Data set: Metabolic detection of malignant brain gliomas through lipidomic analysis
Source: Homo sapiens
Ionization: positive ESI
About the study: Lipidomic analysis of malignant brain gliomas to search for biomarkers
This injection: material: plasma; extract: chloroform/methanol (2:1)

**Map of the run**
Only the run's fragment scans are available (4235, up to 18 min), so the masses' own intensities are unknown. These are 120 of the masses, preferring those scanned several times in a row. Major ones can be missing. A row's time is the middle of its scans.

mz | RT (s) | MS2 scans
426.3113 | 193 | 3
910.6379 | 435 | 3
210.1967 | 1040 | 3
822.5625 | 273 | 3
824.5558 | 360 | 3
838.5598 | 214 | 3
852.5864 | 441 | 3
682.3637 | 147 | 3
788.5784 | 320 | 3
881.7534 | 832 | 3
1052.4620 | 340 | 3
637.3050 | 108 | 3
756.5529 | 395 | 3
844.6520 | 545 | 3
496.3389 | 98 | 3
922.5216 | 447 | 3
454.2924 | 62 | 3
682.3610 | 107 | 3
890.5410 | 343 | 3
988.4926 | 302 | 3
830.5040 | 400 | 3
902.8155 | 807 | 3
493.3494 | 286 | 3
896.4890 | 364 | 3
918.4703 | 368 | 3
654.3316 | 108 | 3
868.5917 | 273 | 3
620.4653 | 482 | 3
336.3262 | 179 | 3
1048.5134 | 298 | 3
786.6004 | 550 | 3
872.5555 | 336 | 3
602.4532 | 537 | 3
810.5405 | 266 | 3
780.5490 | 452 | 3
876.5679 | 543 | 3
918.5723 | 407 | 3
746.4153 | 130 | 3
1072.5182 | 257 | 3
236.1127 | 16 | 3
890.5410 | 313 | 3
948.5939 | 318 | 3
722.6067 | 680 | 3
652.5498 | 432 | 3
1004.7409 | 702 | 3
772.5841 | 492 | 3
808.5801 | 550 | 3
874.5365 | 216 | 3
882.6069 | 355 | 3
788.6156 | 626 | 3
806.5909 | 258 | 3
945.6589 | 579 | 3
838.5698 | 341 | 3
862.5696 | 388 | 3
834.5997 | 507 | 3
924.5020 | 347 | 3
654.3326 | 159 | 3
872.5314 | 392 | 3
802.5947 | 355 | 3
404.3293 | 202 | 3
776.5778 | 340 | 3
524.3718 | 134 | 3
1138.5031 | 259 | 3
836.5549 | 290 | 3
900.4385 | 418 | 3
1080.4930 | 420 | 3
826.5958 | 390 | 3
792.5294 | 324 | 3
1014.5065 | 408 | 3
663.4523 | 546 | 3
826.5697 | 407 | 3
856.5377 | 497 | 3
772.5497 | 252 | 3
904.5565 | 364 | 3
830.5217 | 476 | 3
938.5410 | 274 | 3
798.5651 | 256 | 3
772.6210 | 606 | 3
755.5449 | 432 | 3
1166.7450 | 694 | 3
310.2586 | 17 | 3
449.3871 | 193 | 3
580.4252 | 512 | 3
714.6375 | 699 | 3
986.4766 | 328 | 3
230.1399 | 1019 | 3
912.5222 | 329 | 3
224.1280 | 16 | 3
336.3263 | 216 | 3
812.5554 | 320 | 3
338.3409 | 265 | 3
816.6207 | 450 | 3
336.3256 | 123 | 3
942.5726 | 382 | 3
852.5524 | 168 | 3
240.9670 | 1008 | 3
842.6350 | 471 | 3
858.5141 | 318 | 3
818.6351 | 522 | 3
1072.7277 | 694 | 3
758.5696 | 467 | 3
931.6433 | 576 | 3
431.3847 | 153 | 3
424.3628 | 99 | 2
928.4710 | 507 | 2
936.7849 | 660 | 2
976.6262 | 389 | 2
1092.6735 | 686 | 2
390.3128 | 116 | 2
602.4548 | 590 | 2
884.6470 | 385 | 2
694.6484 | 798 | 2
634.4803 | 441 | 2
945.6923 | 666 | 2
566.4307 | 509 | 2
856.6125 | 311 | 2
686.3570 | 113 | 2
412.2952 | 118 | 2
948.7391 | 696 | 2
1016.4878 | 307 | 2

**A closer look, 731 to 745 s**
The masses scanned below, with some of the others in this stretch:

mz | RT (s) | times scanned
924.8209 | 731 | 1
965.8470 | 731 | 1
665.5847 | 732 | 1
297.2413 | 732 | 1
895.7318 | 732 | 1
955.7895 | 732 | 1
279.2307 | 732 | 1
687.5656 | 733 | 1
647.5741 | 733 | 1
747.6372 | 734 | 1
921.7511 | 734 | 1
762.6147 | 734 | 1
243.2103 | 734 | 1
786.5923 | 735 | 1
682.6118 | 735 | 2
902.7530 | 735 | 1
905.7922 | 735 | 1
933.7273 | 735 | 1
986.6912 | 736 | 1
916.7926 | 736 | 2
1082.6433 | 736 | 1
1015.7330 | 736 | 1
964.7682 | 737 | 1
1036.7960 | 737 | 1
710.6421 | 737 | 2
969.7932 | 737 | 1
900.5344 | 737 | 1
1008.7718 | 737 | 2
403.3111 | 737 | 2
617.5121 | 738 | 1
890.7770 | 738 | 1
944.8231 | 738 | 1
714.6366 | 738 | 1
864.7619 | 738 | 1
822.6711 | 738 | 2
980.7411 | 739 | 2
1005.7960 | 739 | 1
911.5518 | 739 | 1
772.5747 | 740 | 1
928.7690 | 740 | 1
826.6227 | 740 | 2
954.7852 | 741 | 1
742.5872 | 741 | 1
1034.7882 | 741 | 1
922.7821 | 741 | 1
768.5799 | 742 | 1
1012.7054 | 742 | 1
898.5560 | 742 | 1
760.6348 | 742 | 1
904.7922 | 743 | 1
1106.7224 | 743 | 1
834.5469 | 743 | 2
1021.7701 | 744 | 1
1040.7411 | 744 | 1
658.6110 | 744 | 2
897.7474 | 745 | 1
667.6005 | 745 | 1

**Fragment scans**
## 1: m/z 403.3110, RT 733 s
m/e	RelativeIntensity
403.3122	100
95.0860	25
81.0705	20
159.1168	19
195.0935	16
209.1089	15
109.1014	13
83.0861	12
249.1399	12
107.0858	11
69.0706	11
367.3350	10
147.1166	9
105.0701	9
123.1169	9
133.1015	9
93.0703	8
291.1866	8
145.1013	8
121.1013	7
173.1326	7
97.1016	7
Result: Losses from the precursor: HCl to 367.3350. Fragments with one fitting formula: 173.1326 C13H17+, 159.1168 C12H15+, 145.1013 C11H13+, 133.1015 C10H13+, 123.1169 C9H15+, 121.1013 C9H13+, 109.1014 C8H13+, 107.0858 C8H11+, 105.0701 C8H9+, 97.1016 C7H13+, 95.0860 C7H11+, 93.0703 C7H9+, 83.0861 C6H11+, 81.0705 C6H9+, 69.0706 C5H9+. Formula candidates: C28H39N2+, score 0.41.

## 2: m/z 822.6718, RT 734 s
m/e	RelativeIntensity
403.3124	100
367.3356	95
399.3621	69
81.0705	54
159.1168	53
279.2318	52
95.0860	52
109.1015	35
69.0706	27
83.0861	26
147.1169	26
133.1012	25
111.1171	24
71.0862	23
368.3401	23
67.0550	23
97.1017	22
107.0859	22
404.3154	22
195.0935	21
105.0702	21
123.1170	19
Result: Fragments with one fitting formula: 159.1168 C12H15+, 147.1169 C11H15+, 133.1012 C10H13+, 123.1170 C9H15+, 111.1171 C8H15+, 109.1015 C8H13+, 107.0859 C8H11+, 105.0702 C8H9+, 97.1017 C7H13+, 95.0860 C7H11+, 83.0861 C6H11+, 81.0705 C6H9+, 71.0862 C5H11+, 69.0706 C5H9+, 67.0550 C5H7+.

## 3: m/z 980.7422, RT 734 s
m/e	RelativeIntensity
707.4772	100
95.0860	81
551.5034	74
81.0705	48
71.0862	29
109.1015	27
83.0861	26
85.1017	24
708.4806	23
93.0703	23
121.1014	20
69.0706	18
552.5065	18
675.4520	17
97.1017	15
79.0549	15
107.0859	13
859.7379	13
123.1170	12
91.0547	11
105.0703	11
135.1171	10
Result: Fragments with one fitting formula: 135.1171 C10H15+, 123.1170 C9H15+, 121.1014 C9H13+, 109.1015 C8H13+, 107.0859 C8H11+, 105.0703 C8H9+, 97.1017 C7H13+, 95.0860 C7H11+, 93.0703 C7H9+, 91.0547 C7H7+, 85.1017 C6H13+, 83.0861 C6H11+, 81.0705 C6H9+, 79.0549 C6H7+, 71.0862 C5H11+, 69.0706 C5H9+.

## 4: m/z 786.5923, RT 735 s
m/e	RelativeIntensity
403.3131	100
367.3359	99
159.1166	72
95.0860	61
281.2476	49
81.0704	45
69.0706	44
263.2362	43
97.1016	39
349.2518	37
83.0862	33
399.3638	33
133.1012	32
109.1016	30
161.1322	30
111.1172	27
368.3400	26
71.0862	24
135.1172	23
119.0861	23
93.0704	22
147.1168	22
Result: Fragments with one fitting formula: 147.1168 C11H15+, 135.1172 C10H15+, 133.1012 C10H13+, 119.0861 C9H11+, 111.1172 C8H15+, 109.1016 C8H13+, 97.1016 C7H13+, 95.0860 C7H11+, 93.0704 C7H9+, 83.0862 C6H11+, 81.0704 C6H9+, 71.0862 C5H11+, 69.0706 C5H9+.

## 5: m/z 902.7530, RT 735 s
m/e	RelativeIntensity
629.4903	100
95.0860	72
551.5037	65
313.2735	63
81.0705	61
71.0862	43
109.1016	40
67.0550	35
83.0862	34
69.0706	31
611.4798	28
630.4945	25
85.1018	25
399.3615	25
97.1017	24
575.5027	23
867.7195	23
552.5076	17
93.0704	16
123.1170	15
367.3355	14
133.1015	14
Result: Tentative composition C59H100NO5+. Another ion of the same compound would help confirm this.
Fragment ions: 867.7195 C59H95O4+; 575.5027 C37H67O4+; 551.5037 C35H67O4+; 399.3615 C28H47O+; 367.3355 C27H43+; 313.2735 C19H37O3+; 133.1015 C10H13+; 123.1170 C9H15+; 109.1016 C8H13+; 97.1017 C7H13+; 95.0860 C7H11+; 93.0704 C7H9+; 85.1018 C6H13+; 83.0862 C6H11+; 81.0705 C6H9+; 71.0862 C5H11+; 69.0706 C5H9+; 67.0550 C5H7+

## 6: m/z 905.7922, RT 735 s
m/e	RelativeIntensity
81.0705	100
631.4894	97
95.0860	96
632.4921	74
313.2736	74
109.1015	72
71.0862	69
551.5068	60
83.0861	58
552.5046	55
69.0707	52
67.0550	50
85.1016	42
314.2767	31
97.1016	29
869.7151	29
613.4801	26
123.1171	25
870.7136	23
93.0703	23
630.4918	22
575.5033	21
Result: Tentative composition C55H105N2O7+. Another ion of the same compound would help confirm this.
Fragment ions: 613.4801 C34H65N2O7+; 551.5068 C35H67O4+; 313.2736 C19H37O3+; 123.1171 C9H15+; 109.1015 C8H13+; 97.1016 C7H13+; 95.0860 C7H11+; 93.0703 C7H9+; 85.1016 C6H13+; 83.0861 C6H11+; 81.0705 C6H9+; 71.0862 C5H11+; 69.0707 C5H9+; 67.0550 C5H7+

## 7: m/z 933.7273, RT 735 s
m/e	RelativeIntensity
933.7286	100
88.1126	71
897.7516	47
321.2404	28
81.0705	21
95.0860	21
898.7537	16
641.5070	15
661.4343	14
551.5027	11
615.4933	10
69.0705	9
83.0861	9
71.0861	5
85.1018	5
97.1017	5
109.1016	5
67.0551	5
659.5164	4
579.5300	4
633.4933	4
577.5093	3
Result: Tentative composition C58H102KO6+. Another ion of the same compound would help confirm this.

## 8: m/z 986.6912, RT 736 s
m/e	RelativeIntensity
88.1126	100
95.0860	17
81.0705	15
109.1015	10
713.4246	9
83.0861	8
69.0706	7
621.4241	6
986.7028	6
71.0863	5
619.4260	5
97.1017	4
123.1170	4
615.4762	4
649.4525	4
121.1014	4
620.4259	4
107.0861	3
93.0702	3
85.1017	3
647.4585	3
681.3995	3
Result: Fragments with one fitting formula: 109.1015 C8H13+, 95.0860 C7H11+, 88.1126 C5H14N+, 83.0861 C6H11+, 81.0705 C6H9+, 71.0863 C5H11+, 69.0706 C5H9+.

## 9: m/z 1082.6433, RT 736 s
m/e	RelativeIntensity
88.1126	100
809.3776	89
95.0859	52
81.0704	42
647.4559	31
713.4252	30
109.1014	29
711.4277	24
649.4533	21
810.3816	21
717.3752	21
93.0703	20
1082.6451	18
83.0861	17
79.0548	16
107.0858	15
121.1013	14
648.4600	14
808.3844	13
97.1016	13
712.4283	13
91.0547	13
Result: Fragments with one fitting formula: 121.1013 C9H13+, 109.1014 C8H13+, 107.0858 C8H11+, 97.1016 C7H13+, 95.0859 C7H11+, 93.0703 C7H9+, 91.0547 C7H7+, 88.1126 C5H14N+, 83.0861 C6H11+, 81.0704 C6H9+, 79.0548 C6H7+.

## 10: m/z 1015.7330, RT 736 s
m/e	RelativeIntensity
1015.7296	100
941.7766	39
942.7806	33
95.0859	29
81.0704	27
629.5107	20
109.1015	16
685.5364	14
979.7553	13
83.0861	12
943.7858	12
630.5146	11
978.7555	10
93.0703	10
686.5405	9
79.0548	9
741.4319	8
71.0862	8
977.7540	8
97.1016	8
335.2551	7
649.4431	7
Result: Fragments with one fitting formula: 109.1015 C8H13+, 97.1016 C7H13+, 95.0859 C7H11+, 93.0703 C7H9+, 83.0861 C6H11+, 81.0704 C6H9+, 79.0548 C6H7+, 71.0862 C5H11+.

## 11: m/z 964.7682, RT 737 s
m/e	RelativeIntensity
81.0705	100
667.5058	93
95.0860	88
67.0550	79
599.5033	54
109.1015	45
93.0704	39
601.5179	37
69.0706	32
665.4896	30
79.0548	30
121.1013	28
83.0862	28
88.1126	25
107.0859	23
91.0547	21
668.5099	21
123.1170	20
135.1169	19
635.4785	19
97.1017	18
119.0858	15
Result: Tentative composition C59H107KNO6+. Another ion of the same compound would help confirm this.
Fragment ions: 667.5058 C41H72KO4+; 665.4896 C41H70KO4+; 635.4785 C40H68KO3+; 601.5179 C39H69O4+; 599.5033 C39H67O4+; 135.1169 C10H15+; 123.1170 C9H15+; 121.1013 C9H13+; 119.0858 C9H11+; 109.1015 C8H13+; 107.0859 C8H11+; 97.1017 C7H13+; 95.0860 C7H11+; 93.0704 C7H9+; 91.0547 C7H7+; 88.1126 C5H14N+; 83.0862 C6H11+; 81.0705 C6H9+; 79.0548 C6H7+; 69.0706 C5H9+; 67.0550 C5H7+

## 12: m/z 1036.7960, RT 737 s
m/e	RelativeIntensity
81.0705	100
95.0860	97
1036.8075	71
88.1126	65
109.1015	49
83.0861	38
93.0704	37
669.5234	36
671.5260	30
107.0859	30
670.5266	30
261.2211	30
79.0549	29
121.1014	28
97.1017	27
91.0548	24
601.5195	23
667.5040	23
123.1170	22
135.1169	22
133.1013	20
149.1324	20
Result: Fragments with one fitting formula: 149.1324 C11H17+, 135.1169 C10H15+, 133.1013 C10H13+, 123.1170 C9H15+, 121.1014 C9H13+, 109.1015 C8H13+, 107.0859 C8H11+, 97.1017 C7H13+, 95.0860 C7H11+, 93.0704 C7H9+, 91.0548 C7H7+, 88.1126 C5H14N+, 83.0861 C6H11+, 81.0705 C6H9+, 79.0549 C6H7+.

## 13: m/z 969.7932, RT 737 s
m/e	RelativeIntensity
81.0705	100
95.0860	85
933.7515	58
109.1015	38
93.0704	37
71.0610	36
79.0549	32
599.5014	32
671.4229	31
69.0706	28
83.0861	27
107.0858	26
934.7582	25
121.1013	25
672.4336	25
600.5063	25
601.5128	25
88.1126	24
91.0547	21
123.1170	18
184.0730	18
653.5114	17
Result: Losses from the precursor: H2O + NH3 to 934.7582. Fragments with one fitting formula: 123.1170 C9H15+, 121.1013 C9H13+, 109.1015 C8H13+, 107.0858 C8H11+, 95.0860 C7H11+, 93.0704 C7H9+, 91.0547 C7H7+, 88.1126 C5H14N+, 83.0861 C6H11+, 81.0705 C6H9+, 79.0549 C6H7+, 71.0610 C3H7N2+, 69.0706 C5H9+.

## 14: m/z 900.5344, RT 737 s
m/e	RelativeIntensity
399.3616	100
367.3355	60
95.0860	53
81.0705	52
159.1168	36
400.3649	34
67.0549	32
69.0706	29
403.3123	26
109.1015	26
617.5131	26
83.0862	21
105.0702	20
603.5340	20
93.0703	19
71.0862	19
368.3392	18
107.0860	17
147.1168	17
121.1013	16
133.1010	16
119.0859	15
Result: Fragments with one fitting formula: 159.1168 C12H15+, 147.1168 C11H15+, 133.1010 C10H13+, 121.1013 C9H13+, 119.0859 C9H11+, 109.1015 C8H13+, 107.0860 C8H11+, 105.0702 C8H9+, 95.0860 C7H11+, 93.0703 C7H9+, 83.0862 C6H11+, 81.0705 C6H9+, 71.0862 C5H11+, 69.0706 C5H9+, 67.0549 C5H7+. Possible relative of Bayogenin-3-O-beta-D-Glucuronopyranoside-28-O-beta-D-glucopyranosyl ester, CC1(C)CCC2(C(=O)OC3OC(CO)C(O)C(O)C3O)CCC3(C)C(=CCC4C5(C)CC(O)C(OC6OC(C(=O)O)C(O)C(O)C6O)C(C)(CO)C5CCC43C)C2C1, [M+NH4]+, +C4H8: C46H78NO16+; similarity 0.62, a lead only.

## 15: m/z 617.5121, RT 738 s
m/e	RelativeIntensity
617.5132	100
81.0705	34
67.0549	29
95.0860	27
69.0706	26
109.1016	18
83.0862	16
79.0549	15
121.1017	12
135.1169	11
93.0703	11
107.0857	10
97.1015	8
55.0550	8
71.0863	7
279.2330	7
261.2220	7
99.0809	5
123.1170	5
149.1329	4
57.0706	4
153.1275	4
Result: Tentative composition C39H69O5+.
Fragment ions: 617.5132 C39H69O5+ precursor; 279.2330 C18H31O2+; 261.2220 C18H29O+; 153.1275 C10H17O+; 149.1329 C11H17+; 135.1169 C10H15+; 123.1170 C9H15+; 121.1017 C9H13+; 109.1016 C8H13+; 107.0857 C8H11+; 99.0809 C6H11O+; 97.1015 C7H13+; 95.0860 C7H11+; 93.0703 C7H9+; 83.0862 C6H11+; 81.0705 C6H9+; 79.0549 C6H7+; 71.0863 C5H11+; 69.0706 C5H9+; 67.0549 C5H7+; 57.0706 C4H9+; 55.0550 C4H7+

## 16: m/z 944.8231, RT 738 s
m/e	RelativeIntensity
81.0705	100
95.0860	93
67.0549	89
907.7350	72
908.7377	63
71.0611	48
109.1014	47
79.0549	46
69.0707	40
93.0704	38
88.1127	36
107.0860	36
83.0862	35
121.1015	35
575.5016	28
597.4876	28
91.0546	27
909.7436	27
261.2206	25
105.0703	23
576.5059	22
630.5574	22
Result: Fragments with one fitting formula: 121.1015 C9H13+, 109.1014 C8H13+, 107.0860 C8H11+, 105.0703 C8H9+, 95.0860 C7H11+, 93.0704 C7H9+, 91.0546 C7H7+, 88.1127 C5H14N+, 83.0862 C6H11+, 81.0705 C6H9+, 79.0549 C6H7+, 71.0611 C3H7N2+, 69.0707 C5H9+, 67.0549 C5H7+.

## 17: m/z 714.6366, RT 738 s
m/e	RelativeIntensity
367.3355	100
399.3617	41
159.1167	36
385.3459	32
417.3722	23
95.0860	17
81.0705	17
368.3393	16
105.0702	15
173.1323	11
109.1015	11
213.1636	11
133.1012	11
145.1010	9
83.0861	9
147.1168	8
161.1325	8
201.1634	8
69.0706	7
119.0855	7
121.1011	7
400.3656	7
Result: C46H84NO4+; most likely C46H80O4 as [M+NH4]+. No structure assigned.
Fragment ions: 417.3722 C28H49O2+; 399.3617 C28H47O+; 385.3459 C27H45O+; 367.3355 C27H43+; 213.1636 C16H21+; 201.1634 C15H21+; 173.1323 C13H17+; 161.1325 C12H17+; 159.1167 C12H15+; 147.1168 C11H15+; 145.1010 C11H13+; 133.1012 C10H13+; 121.1011 C9H13+; 119.0855 C9H11+; 109.1015 C8H13+; 105.0702 C8H9+; 95.0860 C7H11+; 83.0861 C6H11+; 81.0705 C6H9+; 69.0706 C5H9+
Chance of each structure for C46H80O4 [M+NH4]+: CCCCCCCCC=CCCCCCCCCOC(=O)OC1CC(O)CC2=CCC3C4CCC(C(C)CCCC(C)C)C4(C)CCC3C21C, p=0.10; something else, p=0.90

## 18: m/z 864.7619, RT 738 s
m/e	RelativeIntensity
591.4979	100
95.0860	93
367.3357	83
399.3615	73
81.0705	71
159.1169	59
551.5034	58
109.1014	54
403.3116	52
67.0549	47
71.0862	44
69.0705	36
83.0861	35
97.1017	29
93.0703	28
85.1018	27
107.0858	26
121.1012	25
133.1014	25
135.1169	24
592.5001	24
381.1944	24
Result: Fragments with one fitting formula: 159.1169 C12H15+, 135.1169 C10H15+, 133.1014 C10H13+, 121.1012 C9H13+, 109.1014 C8H13+, 107.0858 C8H11+, 97.1017 C7H13+, 95.0860 C7H11+, 93.0703 C7H9+, 85.1018 C6H13+, 83.0861 C6H11+, 81.0705 C6H9+, 71.0862 C5H11+, 69.0705 C5H9+, 67.0549 C5H7+.

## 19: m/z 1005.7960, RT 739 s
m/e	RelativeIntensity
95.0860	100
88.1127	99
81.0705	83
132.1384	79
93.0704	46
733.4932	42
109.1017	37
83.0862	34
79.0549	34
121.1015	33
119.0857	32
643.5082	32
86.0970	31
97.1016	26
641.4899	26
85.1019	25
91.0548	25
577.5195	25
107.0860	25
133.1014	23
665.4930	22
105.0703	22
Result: Fragments with one fitting formula: 133.1014 C10H13+, 132.1384 C7H18NO+, 121.1015 C9H13+, 119.0857 C9H11+, 109.1017 C8H13+, 107.0860 C8H11+, 105.0703 C8H9+, 97.1016 C7H13+, 95.0860 C7H11+, 93.0704 C7H9+, 91.0548 C7H7+, 88.1127 C5H14N+, 86.0970 C5H12N+, 85.1019 C6H13+, 83.0862 C6H11+, 81.0705 C6H9+, 79.0549 C6H7+.

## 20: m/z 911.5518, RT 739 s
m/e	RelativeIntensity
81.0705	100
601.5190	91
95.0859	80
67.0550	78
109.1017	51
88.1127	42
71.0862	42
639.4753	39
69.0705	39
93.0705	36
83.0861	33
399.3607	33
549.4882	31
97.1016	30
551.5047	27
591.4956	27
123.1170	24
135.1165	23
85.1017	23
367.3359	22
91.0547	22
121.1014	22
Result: Fragments with one fitting formula: 123.1170 C9H15+, 121.1014 C9H13+, 109.1017 C8H13+, 97.1016 C7H13+, 95.0859 C7H11+, 93.0705 C7H9+, 91.0547 C7H7+, 88.1127 C5H14N+, 85.1017 C6H13+, 83.0861 C6H11+, 81.0705 C6H9+, 71.0862 C5H11+, 69.0705 C5H9+, 67.0550 C5H7+.

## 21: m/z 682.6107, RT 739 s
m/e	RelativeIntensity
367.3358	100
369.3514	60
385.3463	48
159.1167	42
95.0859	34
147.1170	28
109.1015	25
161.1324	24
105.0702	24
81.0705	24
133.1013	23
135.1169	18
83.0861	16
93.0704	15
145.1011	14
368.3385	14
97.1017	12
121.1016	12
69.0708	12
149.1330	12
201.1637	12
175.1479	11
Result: C45H80NO3+; most likely C45H76O3 as [M+NH4]+. No structure assigned. Class: Steroids and steroid derivatives. A better scan would help confirm this.
Fragment ions: 385.3463 C27H45O+; 369.3514 C27H45+; 367.3358 C27H43+; 201.1637 C15H21+; 175.1479 C13H19+; 161.1324 C12H17+; 159.1167 C12H15+; 149.1330 C11H17+; 147.1170 C11H15+; 145.1011 C11H13+; 135.1169 C10H15+; 133.1013 C10H13+; 121.1016 C9H13+; 109.1015 C8H13+; 105.0702 C8H9+; 97.1017 C7H13+; 95.0859 C7H11+; 93.0704 C7H9+; 83.0861 C6H11+; 81.0705 C6H9+; 69.0708 C5H9+

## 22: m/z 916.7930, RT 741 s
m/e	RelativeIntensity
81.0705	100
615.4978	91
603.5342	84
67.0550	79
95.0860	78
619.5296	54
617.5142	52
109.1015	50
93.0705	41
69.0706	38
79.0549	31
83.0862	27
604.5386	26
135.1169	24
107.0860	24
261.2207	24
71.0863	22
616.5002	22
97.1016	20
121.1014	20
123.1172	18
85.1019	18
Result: Tentative composition C57H106NO7+.
Fragment ions: 619.5296 C39H71O5+; 617.5142 C39H69O5+; 615.4978 C39H67O5+; 603.5342 C39H71O4+; 261.2207 C18H29O+; 135.1169 C10H15+; 123.1172 C9H15+; 121.1014 C9H13+; 109.1015 C8H13+; 107.0860 C8H11+; 97.1016 C7H13+; 95.0860 C7H11+; 93.0705 C7H9+; 85.1019 C6H13+; 83.0862 C6H11+; 81.0705 C6H9+; 79.0549 C6H7+; 71.0863 C5H11+; 69.0706 C5H9+; 67.0550 C5H7+

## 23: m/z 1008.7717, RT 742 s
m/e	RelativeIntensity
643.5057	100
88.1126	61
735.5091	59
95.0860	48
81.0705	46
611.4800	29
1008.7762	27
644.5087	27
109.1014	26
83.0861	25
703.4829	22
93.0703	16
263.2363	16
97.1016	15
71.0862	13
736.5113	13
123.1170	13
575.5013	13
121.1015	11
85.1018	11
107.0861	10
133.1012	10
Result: Fragments with one fitting formula: 133.1012 C10H13+, 123.1170 C9H15+, 121.1015 C9H13+, 109.1014 C8H13+, 107.0861 C8H11+, 97.1016 C7H13+, 95.0860 C7H11+, 93.0703 C7H9+, 88.1126 C5H14N+, 85.1018 C6H13+, 83.0861 C6H11+, 81.0705 C6H9+, 71.0862 C5H11+.

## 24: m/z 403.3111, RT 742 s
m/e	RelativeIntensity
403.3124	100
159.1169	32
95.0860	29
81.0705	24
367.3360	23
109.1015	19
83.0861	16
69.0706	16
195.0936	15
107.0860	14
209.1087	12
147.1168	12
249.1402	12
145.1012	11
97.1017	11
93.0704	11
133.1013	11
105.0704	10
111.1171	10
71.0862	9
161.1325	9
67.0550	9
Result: Losses from the precursor: HCl to 367.3360. Fragments with one fitting formula: 161.1325 C12H17+, 159.1169 C12H15+, 147.1168 C11H15+, 145.1012 C11H13+, 133.1013 C10H13+, 111.1171 C8H15+, 109.1015 C8H13+, 107.0860 C8H11+, 105.0704 C8H9+, 97.1017 C7H13+, 95.0860 C7H11+, 93.0704 C7H9+, 83.0861 C6H11+, 81.0705 C6H9+, 71.0862 C5H11+, 69.0706 C5H9+, 67.0550 C5H7+. Formula candidates: C28H39N2+, score 0.22.

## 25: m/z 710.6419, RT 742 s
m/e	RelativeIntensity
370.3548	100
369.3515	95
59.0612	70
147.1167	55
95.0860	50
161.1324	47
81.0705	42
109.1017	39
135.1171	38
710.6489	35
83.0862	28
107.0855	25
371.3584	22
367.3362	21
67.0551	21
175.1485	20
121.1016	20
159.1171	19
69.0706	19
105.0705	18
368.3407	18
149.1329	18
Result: Tentative composition C47H84NO3+. Class: Steroids and steroid derivatives.
Fragment ions: 710.6489 C47H84NO3+ precursor; 369.3515 C27H45+; 367.3362 C27H43+; 175.1485 C13H19+; 161.1324 C12H17+; 159.1171 C12H15+; 149.1329 C11H17+; 147.1167 C11H15+; 135.1171 C10H15+; 121.1016 C9H13+; 109.1017 C8H13+; 107.0855 C8H11+; 105.0705 C8H9+; 95.0860 C7H11+; 83.0862 C6H11+; 81.0705 C6H9+; 69.0706 C5H9+; 67.0551 C5H7+

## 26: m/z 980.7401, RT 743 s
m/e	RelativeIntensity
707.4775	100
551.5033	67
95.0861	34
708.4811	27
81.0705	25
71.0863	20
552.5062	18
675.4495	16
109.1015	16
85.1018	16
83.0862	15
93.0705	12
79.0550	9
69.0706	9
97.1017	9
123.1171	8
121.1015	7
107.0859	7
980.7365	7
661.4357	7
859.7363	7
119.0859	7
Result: Fragments with one fitting formula: 123.1171 C9H15+, 121.1015 C9H13+, 119.0859 C9H11+, 109.1015 C8H13+, 107.0859 C8H11+, 97.1017 C7H13+, 95.0861 C7H11+, 93.0705 C7H9+, 85.1018 C6H13+, 83.0862 C6H11+, 81.0705 C6H9+, 79.0550 C6H7+, 71.0863 C5H11+, 69.0706 C5H9+.

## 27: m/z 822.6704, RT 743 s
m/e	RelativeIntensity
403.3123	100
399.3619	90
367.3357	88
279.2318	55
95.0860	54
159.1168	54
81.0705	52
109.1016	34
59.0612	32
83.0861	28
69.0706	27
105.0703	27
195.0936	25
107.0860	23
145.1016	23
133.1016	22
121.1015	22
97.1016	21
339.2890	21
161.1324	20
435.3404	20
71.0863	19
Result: Fragments with one fitting formula: 161.1324 C12H17+, 159.1168 C12H15+, 145.1016 C11H13+, 133.1016 C10H13+, 121.1015 C9H13+, 109.1016 C8H13+, 107.0860 C8H11+, 105.0703 C8H9+, 97.1016 C7H13+, 95.0860 C7H11+, 83.0861 C6H11+, 81.0705 C6H9+, 71.0863 C5H11+, 69.0706 C5H9+, 59.0612 C2H7N2+.

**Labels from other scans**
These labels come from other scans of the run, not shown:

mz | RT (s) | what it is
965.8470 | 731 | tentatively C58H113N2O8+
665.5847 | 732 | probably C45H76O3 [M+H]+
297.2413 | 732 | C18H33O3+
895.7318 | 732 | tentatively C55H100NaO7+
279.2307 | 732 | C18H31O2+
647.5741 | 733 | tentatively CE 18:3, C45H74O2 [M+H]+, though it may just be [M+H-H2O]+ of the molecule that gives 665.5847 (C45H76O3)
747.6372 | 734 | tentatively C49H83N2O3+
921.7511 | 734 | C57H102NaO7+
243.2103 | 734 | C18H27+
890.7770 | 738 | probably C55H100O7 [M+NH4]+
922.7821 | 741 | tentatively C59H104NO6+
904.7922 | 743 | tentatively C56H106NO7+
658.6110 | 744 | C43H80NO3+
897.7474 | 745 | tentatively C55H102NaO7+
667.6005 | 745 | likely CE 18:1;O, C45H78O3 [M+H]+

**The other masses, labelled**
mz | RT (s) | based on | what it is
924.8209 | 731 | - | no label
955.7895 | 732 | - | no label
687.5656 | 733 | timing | probably [M+Na]+ of the molecule that gives 665.5847 (C45H76O3)
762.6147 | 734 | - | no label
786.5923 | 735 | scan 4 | no label
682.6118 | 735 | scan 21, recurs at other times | probably C45H76O3 [M+NH4]+ (perhaps background, or a peak's tail)
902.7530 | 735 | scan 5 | tentatively C59H100NO5+
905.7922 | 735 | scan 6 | tentatively C55H105N2O7+
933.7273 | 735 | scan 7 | tentatively C58H102KO6+
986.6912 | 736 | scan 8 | no label
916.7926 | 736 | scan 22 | tentatively C57H106NO7+
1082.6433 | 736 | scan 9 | no label
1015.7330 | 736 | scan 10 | no label
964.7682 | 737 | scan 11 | tentatively C59H107KNO6+
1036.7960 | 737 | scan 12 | no label
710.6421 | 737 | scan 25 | tentatively C47H84NO3+
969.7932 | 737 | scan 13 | no label
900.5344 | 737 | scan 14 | no label
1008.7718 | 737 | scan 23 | no label
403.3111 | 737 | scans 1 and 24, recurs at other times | no label (perhaps background, or a peak's tail)
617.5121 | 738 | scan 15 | tentatively C39H69O5+
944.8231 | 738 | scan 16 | no label
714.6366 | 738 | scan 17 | probably C46H80O4 [M+NH4]+
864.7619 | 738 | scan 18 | no label
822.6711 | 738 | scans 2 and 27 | no label
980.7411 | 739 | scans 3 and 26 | no label
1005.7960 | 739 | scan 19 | no label
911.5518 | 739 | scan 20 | no label
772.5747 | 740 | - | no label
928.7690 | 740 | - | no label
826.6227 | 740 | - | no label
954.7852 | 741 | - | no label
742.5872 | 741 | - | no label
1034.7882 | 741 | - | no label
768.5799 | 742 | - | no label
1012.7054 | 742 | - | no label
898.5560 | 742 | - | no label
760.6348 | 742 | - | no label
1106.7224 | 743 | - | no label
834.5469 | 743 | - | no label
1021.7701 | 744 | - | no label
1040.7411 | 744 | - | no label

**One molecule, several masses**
- At 732 s, 2 masses probably come from one molecule, C45H76O3: 665.5847 [M+H]+ and 687.5656 [M+Na]+.